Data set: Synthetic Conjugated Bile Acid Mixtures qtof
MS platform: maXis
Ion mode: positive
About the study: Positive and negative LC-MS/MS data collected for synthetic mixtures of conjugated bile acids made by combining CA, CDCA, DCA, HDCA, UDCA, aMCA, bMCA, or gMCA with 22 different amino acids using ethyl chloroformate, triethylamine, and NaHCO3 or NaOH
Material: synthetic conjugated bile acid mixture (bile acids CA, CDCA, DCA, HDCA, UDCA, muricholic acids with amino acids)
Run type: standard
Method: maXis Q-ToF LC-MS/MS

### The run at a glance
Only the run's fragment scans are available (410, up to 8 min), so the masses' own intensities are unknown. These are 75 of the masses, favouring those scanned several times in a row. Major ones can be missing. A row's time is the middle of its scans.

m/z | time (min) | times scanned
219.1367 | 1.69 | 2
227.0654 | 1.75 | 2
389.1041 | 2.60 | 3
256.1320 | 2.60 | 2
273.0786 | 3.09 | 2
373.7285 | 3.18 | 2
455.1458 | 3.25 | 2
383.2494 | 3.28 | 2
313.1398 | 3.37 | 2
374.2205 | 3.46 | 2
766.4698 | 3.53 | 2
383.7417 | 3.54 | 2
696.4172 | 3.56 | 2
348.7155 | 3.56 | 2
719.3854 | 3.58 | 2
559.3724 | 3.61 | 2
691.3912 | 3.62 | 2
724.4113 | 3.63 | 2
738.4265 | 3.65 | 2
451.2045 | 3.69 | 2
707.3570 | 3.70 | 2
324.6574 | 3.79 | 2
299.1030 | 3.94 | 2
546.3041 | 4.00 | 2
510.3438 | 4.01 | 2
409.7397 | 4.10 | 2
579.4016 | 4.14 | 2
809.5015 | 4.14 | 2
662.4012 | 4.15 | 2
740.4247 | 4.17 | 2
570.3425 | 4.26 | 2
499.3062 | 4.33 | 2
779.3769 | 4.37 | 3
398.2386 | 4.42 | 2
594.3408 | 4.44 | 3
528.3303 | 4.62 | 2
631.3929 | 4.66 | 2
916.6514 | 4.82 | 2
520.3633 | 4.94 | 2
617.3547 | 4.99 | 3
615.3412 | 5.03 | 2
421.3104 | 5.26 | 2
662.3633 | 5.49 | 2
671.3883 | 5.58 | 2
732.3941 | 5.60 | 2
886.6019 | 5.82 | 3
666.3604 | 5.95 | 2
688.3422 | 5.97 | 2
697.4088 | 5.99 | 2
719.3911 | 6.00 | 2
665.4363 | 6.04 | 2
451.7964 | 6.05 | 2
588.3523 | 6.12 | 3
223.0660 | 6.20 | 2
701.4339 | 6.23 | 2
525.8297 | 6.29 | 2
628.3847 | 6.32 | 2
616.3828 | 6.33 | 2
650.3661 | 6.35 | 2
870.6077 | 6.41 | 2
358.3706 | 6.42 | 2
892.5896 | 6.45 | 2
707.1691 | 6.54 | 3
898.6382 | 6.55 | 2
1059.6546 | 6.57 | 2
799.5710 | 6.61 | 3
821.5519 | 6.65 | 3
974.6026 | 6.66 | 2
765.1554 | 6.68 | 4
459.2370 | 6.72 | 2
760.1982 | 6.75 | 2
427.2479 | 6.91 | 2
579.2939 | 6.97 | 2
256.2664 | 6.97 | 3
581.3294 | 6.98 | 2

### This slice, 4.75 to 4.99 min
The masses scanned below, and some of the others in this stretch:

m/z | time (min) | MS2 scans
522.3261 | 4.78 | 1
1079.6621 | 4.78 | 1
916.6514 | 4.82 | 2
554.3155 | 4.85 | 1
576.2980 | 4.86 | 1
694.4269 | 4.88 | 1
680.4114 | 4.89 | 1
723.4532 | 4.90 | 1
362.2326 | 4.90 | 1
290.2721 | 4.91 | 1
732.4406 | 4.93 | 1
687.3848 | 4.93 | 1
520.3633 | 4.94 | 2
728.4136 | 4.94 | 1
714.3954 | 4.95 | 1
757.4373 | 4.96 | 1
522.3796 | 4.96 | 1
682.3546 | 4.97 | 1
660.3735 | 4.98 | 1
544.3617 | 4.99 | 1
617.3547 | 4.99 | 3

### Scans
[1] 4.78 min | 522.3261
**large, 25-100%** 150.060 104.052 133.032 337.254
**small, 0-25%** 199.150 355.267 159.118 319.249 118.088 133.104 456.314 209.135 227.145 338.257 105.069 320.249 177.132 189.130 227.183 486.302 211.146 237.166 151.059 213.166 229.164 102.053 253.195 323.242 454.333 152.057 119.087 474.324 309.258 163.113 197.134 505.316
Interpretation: Composition C29H48NO5S+; not identified further. Class: Steroids and steroid derivatives.
Peaks:
- 474.324 C28H44NO5+ (CH4S lost)
- 456.314 C28H42NO4+
- 454.333 C29H44NO3+
- 337.254 C24H33O+
- 323.242 C20H35OS+
- 309.258 C23H33+
- 237.166 C18H21+
- 229.164 C13H25OS+
- 227.183 C14H27S+
- 227.145 C16H19O+
- 213.166 C16H21+
- 199.150 C15H19+
- 197.134 C15H17+
- 177.132 C9H21OS+
- 163.113 C11H15O+
- 159.118 C12H15+
- 152.057 C4H10NO5+
- 151.059 C9H11S+
- 150.060 C5H12NO2S+
- 133.032 C5H9O2S+
- 119.087 C9H11+
- 118.088 C5H12NO2+

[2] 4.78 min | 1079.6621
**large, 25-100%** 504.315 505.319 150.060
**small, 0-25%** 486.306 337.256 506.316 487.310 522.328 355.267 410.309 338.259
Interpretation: Composition C58H99N2O12S2+; not identified further. Class: Steroids and steroid derivatives.
Peaks:
- 150.060 C5H12NO2S+

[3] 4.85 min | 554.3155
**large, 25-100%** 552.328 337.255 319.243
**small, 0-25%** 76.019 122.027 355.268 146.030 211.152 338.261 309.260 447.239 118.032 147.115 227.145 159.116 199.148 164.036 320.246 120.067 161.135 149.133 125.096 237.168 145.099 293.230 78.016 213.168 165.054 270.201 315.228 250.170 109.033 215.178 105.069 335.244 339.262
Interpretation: Best ion formula, uncertain: C29H48NO7S+.

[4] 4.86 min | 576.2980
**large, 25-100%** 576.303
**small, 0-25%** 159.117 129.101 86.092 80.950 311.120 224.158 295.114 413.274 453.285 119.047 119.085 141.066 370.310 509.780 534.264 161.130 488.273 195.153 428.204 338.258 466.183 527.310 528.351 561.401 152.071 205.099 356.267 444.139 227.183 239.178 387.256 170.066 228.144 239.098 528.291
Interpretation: Best ion formula, uncertain: C29H47NNaO7S+. This ion alone may not settle the call.
Peaks:
- 576.303 C29H47NNaO7S+ precursor
- 534.264 C27H43NaO7S+•
- 527.310 C28H47O7S+ (CNNa lost)
- 488.273 C24H42NO7S+ (C5H5Na lost)
- 370.310 C23H41NNaO+
- 338.258 C16H36NO6+
- 239.098 C12H17NO2S+•
- 228.144 C12H22NOS+
- 227.183 C14H27S+
- 152.071 C8H10NO2+
- 119.047 C6H8NaO+

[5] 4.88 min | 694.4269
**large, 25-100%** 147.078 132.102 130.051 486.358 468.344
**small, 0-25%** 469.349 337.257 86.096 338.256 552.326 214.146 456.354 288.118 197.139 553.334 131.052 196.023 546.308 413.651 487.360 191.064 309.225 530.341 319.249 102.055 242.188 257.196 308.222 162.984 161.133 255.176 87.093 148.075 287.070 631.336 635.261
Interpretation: Low-mass fragments fit 161.133 C12H17+, 130.051 C5H8NO3+, 102.055 C4H8NO2+, 87.093 C4H11N2+. No confident formula. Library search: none.

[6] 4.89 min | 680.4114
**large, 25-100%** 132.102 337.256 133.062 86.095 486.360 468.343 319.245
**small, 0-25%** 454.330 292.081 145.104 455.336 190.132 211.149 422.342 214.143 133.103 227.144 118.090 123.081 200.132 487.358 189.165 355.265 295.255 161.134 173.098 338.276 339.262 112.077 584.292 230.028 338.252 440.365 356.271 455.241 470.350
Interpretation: Low-mass fragments fit 161.134 C12H17+, 112.077 C6H10NO+. No confident formula. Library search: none.

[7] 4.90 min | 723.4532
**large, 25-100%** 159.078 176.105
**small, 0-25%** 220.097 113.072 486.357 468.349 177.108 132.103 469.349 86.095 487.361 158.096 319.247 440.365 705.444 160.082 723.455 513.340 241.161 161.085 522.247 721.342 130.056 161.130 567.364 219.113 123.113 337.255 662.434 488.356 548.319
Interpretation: Low-mass fragments fit 132.103 C6H14NO2+, 113.072 C5H9N2O+. No confident formula. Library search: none.

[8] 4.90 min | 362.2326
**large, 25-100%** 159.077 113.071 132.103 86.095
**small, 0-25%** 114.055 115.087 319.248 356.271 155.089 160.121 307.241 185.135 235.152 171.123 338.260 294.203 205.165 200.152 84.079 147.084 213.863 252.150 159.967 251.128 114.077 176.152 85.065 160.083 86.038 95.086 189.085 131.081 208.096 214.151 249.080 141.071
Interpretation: Low-mass fragments fit 159.077 C6H11N2O3+, 115.087 C5H11N2O+, 114.055 C5H8NO2+, 113.071 C5H9N2O+. No confident formula. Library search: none.

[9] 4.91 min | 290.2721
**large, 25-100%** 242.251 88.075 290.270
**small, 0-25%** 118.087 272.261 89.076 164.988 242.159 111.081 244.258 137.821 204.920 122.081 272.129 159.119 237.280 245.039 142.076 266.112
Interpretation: Low-mass fragments fit 88.075 C4H10NO+. No confident formula. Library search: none.

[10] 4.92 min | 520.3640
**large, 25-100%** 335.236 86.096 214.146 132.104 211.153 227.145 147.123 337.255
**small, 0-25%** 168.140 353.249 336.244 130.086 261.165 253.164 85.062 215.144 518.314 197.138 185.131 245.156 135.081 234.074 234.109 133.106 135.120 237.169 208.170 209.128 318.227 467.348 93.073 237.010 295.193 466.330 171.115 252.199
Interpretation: Composition C30H50NO6+; not identified further. Some main peaks are unassigned, so the spectrum may be mixed.

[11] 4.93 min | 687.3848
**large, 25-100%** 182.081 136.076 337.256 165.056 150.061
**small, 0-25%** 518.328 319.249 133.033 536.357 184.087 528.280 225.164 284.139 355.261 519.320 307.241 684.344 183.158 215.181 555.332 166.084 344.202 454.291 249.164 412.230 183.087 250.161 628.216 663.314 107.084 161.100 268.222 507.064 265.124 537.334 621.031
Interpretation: Best ion formula, uncertain: C37H55N2O10+.
Peaks:
- 537.334 C32H45N2O5+
- 528.280 C26H42NO10+
- 519.320 C26H47O10+
- 518.328 C33H44NO4+
- 355.261 C19H35N2O4+
- 344.202 C24H26NO+
- 337.256 C24H33O+
- 319.249 C17H35O5+
- 307.241 C18H31N2O2+
- 265.124 C18H17O2+
- 250.161 C18H20N+
- 249.164 C19H21+
- 225.164 C17H21+
- 215.181 C16H23+
- 182.081 C9H12NO3+
- 165.056 C9H9O3+
- 136.076 C8H10NO+

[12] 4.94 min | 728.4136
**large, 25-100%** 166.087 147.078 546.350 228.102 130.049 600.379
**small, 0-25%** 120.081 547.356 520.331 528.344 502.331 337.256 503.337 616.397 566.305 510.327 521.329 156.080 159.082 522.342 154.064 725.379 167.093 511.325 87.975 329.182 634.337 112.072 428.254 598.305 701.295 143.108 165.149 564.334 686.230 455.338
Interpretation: Low-mass fragments fit 143.108 C8H15O2+, 120.081 C8H10N+. No confident formula. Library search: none.

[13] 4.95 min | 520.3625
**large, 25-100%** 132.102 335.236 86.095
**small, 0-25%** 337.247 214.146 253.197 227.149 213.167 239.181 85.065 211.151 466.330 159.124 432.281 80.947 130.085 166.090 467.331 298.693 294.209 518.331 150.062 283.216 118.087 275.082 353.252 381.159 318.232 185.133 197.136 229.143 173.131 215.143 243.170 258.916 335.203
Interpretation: Composition C30H50NO6+; not identified further. Class: Steroids and steroid derivatives.
Peaks:
- 466.330 C27H46O6+•
- 294.209 C17H28NO3+
- 253.197 C19H25+
- 239.181 C18H23+
- 215.143 C15H19O+
- 214.146 C11H20NO3+
- 211.151 C16H19+
- 185.133 C14H17+
- 132.102 C6H14NO2+
- 118.087 C5H12NO2+
- 85.065 C5H9O+

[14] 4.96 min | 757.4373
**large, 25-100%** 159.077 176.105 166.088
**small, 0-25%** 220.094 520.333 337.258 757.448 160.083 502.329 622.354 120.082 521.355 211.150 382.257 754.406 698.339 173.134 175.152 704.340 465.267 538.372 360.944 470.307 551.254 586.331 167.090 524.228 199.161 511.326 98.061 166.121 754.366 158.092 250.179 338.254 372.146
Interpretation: Low-mass fragments fit 173.134 C13H17+, 159.077 C6H11N2O3+, 120.082 C8H10N+. No confident formula. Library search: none.

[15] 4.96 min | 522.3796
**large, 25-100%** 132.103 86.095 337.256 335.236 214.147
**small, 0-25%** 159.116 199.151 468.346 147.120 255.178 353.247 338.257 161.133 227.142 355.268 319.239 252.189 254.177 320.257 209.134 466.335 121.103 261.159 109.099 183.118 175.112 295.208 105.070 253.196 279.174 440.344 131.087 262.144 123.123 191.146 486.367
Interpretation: Likely formula C30H51NO6 ([M+H]+, ion C30H52NO6+).

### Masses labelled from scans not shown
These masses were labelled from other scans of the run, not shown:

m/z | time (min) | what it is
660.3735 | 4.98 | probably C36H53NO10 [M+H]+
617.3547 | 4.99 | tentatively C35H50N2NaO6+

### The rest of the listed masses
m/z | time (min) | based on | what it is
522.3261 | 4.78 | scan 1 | C29H48NO5S+
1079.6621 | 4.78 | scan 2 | C58H99N2O12S2+
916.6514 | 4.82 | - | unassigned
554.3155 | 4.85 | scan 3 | tentatively C29H48NO7S+
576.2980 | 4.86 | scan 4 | tentatively C29H47NNaO7S+
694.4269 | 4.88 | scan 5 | unassigned
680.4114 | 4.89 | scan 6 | unassigned
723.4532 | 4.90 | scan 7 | unassigned
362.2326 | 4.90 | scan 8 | unassigned
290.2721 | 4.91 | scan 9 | unassigned
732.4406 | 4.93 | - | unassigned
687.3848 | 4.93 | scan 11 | tentatively C37H55N2O10+
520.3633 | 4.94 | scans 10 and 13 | probably C30H50NO6+ (the spectrum may be mixed)
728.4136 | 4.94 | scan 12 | unassigned
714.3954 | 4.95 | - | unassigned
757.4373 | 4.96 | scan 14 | unassigned
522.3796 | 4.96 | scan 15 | probably C30H51NO6 [M+H]+
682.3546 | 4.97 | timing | probably [M+Na]+ of the molecule that gives 660.3735 (C36H53NO10)
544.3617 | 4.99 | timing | probably [M+Na]+ of the molecule that gives 522.3796 (C30H51NO6)

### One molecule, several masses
- At 4.96 min, 2 masses probably come from one molecule, C30H51NO6: 522.3796 [M+H]+ and 544.3617 [M+Na]+.
- At 4.98 min, 2 masses probably come from one molecule, C36H53NO10: 660.3735 [M+H]+ and 682.3546 [M+Na]+.